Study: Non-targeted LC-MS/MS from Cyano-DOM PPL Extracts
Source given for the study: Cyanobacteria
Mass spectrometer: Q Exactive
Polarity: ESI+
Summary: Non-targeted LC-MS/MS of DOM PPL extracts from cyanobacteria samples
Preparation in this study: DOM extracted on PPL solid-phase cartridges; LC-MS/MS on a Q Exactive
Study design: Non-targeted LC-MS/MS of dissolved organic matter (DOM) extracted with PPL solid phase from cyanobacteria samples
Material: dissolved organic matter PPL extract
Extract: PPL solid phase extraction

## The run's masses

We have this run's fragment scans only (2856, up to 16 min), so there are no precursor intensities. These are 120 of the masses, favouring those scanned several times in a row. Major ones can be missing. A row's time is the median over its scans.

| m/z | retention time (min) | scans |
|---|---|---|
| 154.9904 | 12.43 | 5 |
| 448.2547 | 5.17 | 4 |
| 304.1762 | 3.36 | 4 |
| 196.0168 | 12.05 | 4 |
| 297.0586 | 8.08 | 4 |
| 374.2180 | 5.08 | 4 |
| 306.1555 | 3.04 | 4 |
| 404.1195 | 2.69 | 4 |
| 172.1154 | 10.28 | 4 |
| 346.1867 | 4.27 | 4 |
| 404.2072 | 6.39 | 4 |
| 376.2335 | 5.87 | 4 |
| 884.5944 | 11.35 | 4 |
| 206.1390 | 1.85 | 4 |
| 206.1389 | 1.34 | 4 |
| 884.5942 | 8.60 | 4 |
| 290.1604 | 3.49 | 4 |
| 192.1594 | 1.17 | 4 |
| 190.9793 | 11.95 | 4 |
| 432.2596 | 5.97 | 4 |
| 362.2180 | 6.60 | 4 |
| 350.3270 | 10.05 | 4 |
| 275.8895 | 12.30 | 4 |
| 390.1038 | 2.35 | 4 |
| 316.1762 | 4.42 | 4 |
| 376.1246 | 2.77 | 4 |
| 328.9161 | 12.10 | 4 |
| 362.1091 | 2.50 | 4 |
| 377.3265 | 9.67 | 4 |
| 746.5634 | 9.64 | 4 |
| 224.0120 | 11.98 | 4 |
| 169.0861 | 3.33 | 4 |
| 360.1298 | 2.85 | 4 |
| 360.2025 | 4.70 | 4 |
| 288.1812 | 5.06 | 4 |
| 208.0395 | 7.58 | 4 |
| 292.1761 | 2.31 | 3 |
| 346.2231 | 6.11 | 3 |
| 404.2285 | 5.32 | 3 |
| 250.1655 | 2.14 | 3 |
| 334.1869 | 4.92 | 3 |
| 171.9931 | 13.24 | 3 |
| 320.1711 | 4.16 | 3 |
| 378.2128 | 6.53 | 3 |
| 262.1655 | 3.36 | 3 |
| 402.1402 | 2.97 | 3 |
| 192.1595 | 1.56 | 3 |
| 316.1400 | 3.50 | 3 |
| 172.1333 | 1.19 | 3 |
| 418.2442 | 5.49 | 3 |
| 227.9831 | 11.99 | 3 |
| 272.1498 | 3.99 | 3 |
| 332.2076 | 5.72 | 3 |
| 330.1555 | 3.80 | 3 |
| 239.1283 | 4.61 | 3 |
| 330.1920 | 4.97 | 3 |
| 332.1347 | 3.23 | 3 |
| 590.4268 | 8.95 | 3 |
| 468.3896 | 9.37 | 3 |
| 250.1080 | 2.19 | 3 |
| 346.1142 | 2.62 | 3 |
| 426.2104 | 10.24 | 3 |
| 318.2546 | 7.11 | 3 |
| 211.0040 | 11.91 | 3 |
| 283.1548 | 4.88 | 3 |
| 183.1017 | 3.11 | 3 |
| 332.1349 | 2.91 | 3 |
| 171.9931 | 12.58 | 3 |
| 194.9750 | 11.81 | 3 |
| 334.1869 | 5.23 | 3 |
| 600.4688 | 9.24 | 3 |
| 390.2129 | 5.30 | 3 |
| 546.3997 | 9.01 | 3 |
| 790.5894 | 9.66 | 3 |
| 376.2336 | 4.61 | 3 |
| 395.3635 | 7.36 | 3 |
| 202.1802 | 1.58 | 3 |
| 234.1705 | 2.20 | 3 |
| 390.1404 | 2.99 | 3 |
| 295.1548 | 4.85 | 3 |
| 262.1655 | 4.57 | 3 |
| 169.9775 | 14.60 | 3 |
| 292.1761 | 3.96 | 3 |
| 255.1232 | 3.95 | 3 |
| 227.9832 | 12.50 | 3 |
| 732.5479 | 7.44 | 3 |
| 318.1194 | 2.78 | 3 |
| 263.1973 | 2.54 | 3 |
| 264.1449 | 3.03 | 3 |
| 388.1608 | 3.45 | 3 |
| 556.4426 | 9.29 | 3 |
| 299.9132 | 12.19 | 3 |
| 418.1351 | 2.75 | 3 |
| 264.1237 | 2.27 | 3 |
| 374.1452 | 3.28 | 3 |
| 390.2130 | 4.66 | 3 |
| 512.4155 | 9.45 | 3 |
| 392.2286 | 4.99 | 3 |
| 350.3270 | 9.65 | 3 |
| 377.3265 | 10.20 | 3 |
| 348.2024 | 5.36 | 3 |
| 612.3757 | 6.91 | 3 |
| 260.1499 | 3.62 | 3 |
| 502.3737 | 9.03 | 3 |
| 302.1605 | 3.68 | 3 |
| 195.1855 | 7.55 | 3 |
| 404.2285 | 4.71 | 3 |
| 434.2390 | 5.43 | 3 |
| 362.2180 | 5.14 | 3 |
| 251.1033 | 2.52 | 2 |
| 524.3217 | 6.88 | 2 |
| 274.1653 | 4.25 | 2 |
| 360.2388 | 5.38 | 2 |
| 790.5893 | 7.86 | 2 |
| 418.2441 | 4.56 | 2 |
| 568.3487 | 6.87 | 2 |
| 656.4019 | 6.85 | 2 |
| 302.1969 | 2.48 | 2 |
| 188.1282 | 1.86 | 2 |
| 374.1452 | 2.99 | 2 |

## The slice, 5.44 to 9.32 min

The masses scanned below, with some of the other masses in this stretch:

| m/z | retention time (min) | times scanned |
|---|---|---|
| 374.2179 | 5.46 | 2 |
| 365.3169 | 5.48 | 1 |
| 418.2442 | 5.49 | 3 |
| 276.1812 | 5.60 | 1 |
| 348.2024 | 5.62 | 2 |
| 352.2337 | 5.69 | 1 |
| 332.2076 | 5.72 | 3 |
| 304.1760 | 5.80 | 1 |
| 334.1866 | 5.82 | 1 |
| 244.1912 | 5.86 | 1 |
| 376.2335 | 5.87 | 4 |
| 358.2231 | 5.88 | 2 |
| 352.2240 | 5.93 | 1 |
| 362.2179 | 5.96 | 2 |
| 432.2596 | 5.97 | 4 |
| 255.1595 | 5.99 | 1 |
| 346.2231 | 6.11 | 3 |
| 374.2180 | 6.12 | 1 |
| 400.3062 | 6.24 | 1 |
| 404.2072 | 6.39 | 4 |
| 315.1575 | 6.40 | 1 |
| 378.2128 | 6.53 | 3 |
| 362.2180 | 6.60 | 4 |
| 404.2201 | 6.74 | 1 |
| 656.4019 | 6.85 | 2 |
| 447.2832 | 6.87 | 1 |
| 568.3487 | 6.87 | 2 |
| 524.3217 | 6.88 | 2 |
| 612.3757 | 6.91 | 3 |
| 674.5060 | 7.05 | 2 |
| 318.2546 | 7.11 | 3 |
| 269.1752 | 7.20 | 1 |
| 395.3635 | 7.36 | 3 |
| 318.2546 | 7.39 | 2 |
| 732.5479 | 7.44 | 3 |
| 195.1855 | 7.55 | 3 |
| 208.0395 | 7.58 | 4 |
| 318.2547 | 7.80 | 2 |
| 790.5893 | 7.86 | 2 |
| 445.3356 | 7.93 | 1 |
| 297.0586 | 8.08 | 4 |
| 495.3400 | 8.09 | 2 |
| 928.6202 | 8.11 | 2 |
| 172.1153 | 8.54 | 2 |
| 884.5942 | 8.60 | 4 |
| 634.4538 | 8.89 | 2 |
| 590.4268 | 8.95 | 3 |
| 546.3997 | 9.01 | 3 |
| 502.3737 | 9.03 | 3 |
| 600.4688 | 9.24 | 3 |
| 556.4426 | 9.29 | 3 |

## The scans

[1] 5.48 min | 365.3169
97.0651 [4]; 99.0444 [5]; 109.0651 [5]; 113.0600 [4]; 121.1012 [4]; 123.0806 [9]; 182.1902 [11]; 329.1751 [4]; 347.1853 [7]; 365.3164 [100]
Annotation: By mass alone: 123.0806 C8H11O+, 121.1012 C9H13+, 113.0600 C6H9O2+, 109.0651 C7H9O+, 99.0444 C5H7O2+, 97.0651 C6H9O+. No formula scored well. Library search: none.

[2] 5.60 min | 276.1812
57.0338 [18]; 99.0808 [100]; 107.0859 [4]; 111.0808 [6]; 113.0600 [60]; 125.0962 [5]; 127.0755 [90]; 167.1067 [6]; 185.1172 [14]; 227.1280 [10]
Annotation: C13H26NO5+; most likely C13H22O5 as [M+NH4]+. No structure assigned. (p = 0.87).
Assigned peaks:
- m/z 57.0338 C3H5O+
- m/z 99.0808 C6H11O+
- m/z 107.0859 C8H11+
- m/z 111.0808 C7H11O+
- m/z 113.0600 C6H9O2+
- m/z 125.0962 C8H13O+
- m/z 127.0755 C7H11O2+
- m/z 167.1067 C10H15O2+
- m/z 185.1172 C10H17O3+
- m/z 227.1280 C12H19O4+

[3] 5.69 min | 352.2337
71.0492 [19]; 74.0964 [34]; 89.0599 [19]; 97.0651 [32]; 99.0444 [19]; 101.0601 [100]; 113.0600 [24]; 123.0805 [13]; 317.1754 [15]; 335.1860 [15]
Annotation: Best ion formula, uncertain: C16H34NO7+. (p = 0.84).
Assigned peaks:
- m/z 71.0492 C4H7O+
- m/z 89.0599 C4H9O2+
- m/z 97.0651 C6H9O+
- m/z 99.0444 C5H7O2+
- m/z 101.0601 C5H9O2+
- m/z 113.0600 C6H9O2+
- m/z 123.0805 C8H11O+

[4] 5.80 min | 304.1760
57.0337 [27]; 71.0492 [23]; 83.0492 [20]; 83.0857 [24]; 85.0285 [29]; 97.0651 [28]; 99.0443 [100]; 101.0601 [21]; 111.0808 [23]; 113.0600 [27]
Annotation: Best ion formula, uncertain: C14H26NO6+. (p = 0.82).
Assigned peaks:
- m/z 57.0337 C3H5O+
- m/z 71.0492 C4H7O+
- m/z 83.0492 C5H7O+
- m/z 83.0857 C6H11+
- m/z 85.0285 C4H5O2+
- m/z 97.0651 C6H9O+
- m/z 99.0443 C5H7O2+
- m/z 101.0601 C5H9O2+
- m/z 111.0808 C7H11O+
- m/z 113.0600 C6H9O2+

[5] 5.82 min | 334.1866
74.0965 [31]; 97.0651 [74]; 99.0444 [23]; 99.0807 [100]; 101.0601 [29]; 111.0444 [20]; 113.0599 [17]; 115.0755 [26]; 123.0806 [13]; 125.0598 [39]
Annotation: Ion formula C15H28NO7+; adduct and structure open. (p = 0.91).
Assigned peaks:
- m/z 97.0651 C6H9O+
- m/z 99.0444 C5H7O2+
- m/z 99.0807 C6H11O+
- m/z 101.0601 C5H9O2+
- m/z 111.0444 C6H7O2+
- m/z 113.0599 C6H9O2+
- m/z 115.0755 C6H11O2+
- m/z 123.0806 C8H11O+
- m/z 125.0598 C7H9O2+

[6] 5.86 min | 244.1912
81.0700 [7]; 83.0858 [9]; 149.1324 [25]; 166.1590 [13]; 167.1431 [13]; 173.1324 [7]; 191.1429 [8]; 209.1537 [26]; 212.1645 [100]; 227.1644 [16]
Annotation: C13H26NO3+; most likely C13H25NO3 as [M+H]+. No structure assigned. (p = 0.95).
Assigned peaks:
- m/z 81.0700 C6H9+
- m/z 83.0858 C6H11+
- m/z 149.1324 C11H17+
- m/z 166.1590 C11H20N+
- m/z 167.1431 C11H19O+
- m/z 173.1324 C13H17+
- m/z 191.1429 C13H19O+
- m/z 209.1537 C13H21O2+
- m/z 212.1645 C12H22NO2+
- m/z 227.1644 C13H23O3+

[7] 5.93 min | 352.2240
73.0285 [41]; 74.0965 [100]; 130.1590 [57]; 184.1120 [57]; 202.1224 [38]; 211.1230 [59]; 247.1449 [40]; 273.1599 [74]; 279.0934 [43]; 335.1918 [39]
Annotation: C18H30N3O4+; most likely C18H26N2O4 as [M+NH4]+. No structure assigned. (p = 0.84).
Assigned peaks:
- m/z 73.0285 C3H5O2+
- m/z 74.0965 C4H12N+
- m/z 130.1590 C8H20N+
- m/z 184.1120 C13H14N+
- m/z 202.1224 C13H16NO+
- m/z 247.1449 C14H19N2O2+
- m/z 273.1599 C16H21N2O2+

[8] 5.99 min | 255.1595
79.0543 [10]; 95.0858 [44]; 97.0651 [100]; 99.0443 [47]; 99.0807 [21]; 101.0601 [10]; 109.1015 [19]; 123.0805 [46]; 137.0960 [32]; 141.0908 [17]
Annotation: Ion formula C14H23O4+; adduct and structure open. (p = 0.99).
Assigned peaks:
- m/z 79.0543 C6H7+
- m/z 95.0858 C7H11+
- m/z 97.0651 C6H9O+
- m/z 99.0443 C5H7O2+
- m/z 99.0807 C6H11O+
- m/z 101.0601 C5H9O2+
- m/z 109.1015 C8H13+
- m/z 123.0805 C8H11O+
- m/z 137.0960 C9H13O+
- m/z 141.0908 C8H13O2+

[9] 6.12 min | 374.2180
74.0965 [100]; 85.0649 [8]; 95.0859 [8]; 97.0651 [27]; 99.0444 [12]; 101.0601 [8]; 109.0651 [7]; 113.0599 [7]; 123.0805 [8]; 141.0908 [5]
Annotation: Ion formula C18H32NO7+; adduct and structure open. (p = 0.93).
Assigned peaks:
- m/z 85.0649 C5H9O+
- m/z 95.0859 C7H11+
- m/z 97.0651 C6H9O+
- m/z 99.0444 C5H7O2+
- m/z 101.0601 C5H9O2+
- m/z 109.0651 C7H9O+
- m/z 113.0599 C6H9O2+
- m/z 123.0805 C8H11O+
- m/z 141.0908 C8H13O2+

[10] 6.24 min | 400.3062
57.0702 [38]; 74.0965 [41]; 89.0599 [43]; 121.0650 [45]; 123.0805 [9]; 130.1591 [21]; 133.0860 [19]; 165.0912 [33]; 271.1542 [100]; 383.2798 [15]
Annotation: Ion formula C22H42NO5+; adduct and structure open. (p = 1.00).
Assigned peaks:
- m/z 57.0702 C4H9+
- m/z 121.0650 C8H9O+
- m/z 123.0805 C8H11O+
- m/z 165.0912 C10H13O2+
- m/z 271.1542 C14H23O5+
- m/z 383.2798 C22H39O5+

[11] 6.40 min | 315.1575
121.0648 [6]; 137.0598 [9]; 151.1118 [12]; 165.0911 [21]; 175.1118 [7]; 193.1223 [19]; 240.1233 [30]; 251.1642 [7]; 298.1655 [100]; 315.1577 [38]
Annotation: Best ion formula, uncertain: C17H24NaO4+. A better scan would help confirm this. Much of the strong signal is not assigned to this ion.

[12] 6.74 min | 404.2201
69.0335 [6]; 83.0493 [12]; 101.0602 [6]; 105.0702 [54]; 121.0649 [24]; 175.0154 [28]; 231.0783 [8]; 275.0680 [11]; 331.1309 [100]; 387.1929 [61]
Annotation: Precursor loses NH3 to 387.1929. By mass alone: 121.0649 C8H9O+, 105.0702 C8H9+, 101.0602 C5H9O2+, 83.0493 C5H7O+. Formula candidates: C19H35NO6P+ 0.24. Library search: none.

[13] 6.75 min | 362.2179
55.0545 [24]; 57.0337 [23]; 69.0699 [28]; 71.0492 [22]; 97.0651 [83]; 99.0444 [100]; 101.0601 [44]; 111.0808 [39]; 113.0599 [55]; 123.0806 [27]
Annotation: C17H32NO7+; most likely C17H28O7 as [M+NH4]+. No structure assigned. (p = 0.85).
Assigned peaks:
- m/z 55.0545 C4H7+
- m/z 57.0337 C3H5O+
- m/z 69.0699 C5H9+
- m/z 71.0492 C4H7O+
- m/z 97.0651 C6H9O+
- m/z 99.0444 C5H7O2+
- m/z 101.0601 C5H9O2+
- m/z 111.0808 C7H11O+
- m/z 113.0599 C6H9O2+
- m/z 123.0806 C8H11O+

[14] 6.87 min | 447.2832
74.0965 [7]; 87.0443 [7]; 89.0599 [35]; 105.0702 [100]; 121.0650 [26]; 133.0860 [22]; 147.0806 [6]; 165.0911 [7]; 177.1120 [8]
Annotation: By mass alone: 121.0650 C8H9O+, 105.0702 C8H9+, 89.0599 C4H9O2+, 87.0443 C4H7O2+, 74.0965 C4H12N+. Commonly read as 89.0599 (polyethylene glycol unit), though other structures fit. Formula candidates: C20H39N4O7+ 0.11. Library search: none.

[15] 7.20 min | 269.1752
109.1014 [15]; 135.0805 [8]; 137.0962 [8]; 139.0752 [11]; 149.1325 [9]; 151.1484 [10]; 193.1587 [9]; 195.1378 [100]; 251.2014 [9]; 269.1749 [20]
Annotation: C15H25O4+; most likely C15H24O4 as [M+H]+. No structure assigned. (p = 0.90).
Assigned peaks:
- m/z 109.1014 C8H13+
- m/z 135.0805 C9H11O+
- m/z 137.0962 C9H13O+
- m/z 139.0752 C8H11O2+
- m/z 149.1325 C11H17+
- m/z 151.1484 C11H19+
- m/z 193.1587 C13H21O+
- m/z 195.1378 C12H19O2+
- m/z 269.1749 C15H25O4+ precursor

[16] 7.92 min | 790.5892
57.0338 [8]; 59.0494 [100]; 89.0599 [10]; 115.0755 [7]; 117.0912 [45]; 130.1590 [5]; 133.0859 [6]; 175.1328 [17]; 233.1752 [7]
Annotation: [M+NH4]+ of C39H80O14, probably CC(O)COC(C)COC(C)COC(C)COC(C)COC(C)COC(C)COC(C)COC(C)COC(C)COC(C)COC(C)COC(C)CO. (p = 0.76).
Assigned peaks:
- m/z 57.0338 C3H5O+
- m/z 59.0494 C3H7O+
- m/z 89.0599 C4H9O2+
- m/z 115.0755 C6H11O2+
- m/z 117.0912 C6H13O2+
- m/z 133.0859 C6H13O3+
- m/z 175.1328 C9H19O3+
- m/z 233.1752 C12H25O4+
Candidates for C39H80O14 [M+NH4]+, with the chance of each:
- CC(O)COC(C)COC(C)COC(C)COC(C)COC(C)COC(C)COC(C)COC(C)COC(C)COC(C)COC(C)COC(C)CO 76%
- none of these 24%

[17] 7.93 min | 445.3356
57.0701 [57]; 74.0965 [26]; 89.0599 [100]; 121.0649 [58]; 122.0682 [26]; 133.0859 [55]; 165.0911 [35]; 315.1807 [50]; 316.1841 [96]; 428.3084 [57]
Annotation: Ion formula C24H46NO6+; adduct and structure open. The selected precursor is its M+1 isotope peak. (p = 0.98)

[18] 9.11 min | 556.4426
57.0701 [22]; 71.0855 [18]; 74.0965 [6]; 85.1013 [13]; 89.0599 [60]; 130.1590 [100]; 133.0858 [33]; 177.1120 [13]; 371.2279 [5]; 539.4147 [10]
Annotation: Ion formula C28H62NO9+; adduct and structure open. (p = 1.00).
Assigned peaks:
- m/z 57.0701 C4H9+
- m/z 71.0855 C5H11+
- m/z 85.1013 C6H13+
- m/z 89.0599 C4H9O2+
- m/z 133.0858 C6H13O3+
- m/z 177.1120 C8H17O4+
- m/z 371.2279 C16H35O9+
- m/z 539.4147 C28H59O9+

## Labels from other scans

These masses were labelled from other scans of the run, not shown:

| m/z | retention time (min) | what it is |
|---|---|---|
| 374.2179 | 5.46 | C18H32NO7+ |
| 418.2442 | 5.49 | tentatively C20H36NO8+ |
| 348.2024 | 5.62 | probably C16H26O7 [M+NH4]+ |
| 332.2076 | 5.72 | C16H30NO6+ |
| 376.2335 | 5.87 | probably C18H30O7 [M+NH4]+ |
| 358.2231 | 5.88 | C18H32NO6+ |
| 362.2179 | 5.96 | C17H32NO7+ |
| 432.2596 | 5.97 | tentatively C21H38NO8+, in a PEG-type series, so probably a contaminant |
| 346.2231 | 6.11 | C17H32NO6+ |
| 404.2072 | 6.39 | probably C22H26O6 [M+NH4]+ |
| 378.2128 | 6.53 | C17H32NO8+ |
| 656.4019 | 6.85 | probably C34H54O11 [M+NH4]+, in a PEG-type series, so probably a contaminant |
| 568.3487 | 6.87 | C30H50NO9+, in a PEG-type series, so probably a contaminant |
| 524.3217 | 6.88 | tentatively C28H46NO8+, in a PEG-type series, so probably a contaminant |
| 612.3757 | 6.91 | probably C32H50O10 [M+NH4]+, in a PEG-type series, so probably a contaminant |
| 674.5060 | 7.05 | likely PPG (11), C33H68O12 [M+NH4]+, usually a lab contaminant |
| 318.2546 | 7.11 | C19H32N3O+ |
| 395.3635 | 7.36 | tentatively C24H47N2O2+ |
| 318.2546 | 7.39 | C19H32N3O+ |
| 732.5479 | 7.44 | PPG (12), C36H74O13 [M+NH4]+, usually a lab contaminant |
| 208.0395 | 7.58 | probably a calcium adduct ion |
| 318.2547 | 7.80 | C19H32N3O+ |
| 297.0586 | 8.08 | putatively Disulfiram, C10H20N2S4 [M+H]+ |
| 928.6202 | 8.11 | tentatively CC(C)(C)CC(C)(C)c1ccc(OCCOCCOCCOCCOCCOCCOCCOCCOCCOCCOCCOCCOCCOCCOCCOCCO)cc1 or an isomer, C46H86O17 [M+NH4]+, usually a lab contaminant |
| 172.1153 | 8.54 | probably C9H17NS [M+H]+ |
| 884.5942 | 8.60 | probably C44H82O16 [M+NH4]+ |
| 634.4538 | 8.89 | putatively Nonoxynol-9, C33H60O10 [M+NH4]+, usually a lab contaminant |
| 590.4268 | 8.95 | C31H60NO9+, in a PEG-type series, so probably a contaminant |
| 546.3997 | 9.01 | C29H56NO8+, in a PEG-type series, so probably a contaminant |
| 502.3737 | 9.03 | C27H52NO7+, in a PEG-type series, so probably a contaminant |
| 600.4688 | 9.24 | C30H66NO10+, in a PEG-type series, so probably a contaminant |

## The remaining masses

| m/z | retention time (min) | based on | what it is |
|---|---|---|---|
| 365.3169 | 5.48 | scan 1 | not assigned |
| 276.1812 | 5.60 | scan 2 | probably C13H22O5 [M+NH4]+ |
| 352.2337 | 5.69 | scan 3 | tentatively C16H34NO7+ |
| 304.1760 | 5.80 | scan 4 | tentatively C14H26NO6+ |
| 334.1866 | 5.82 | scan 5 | C15H28NO7+ |
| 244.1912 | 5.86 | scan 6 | probably C13H25NO3 [M+H]+ |
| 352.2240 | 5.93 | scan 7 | probably C18H26N2O4 [M+NH4]+ |
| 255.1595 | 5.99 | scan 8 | C14H23O4+ |
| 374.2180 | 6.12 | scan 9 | C18H32NO7+ |
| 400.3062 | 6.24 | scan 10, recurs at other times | C22H42NO5+ (perhaps background, or a peak's tail) |
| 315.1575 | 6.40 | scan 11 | tentatively C17H24NaO4+ (the spectrum may be mixed) |
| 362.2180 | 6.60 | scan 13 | probably C17H28O7 [M+NH4]+ |
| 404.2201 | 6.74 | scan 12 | not assigned |
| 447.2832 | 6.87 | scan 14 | not assigned |
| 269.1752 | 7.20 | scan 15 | probably C15H24O4 [M+H]+ |
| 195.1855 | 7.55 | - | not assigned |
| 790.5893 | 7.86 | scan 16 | likely CC(O)COC(C)COC(C)COC(C)COC(C)COC(C)COC(C)COC(C)COC(C)COC(C)COC(C)COC(C)COC(C)CO, C39H80O14 [M+NH4]+, usually a lab contaminant |
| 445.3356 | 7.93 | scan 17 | perhaps an isotope peak of C24H46NO6+ |
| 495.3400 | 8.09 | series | probably an ethoxylated polymer, one of a series with steps of C2H4O |
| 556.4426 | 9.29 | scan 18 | C28H62NO9+, in a PEG-type series, so probably a contaminant |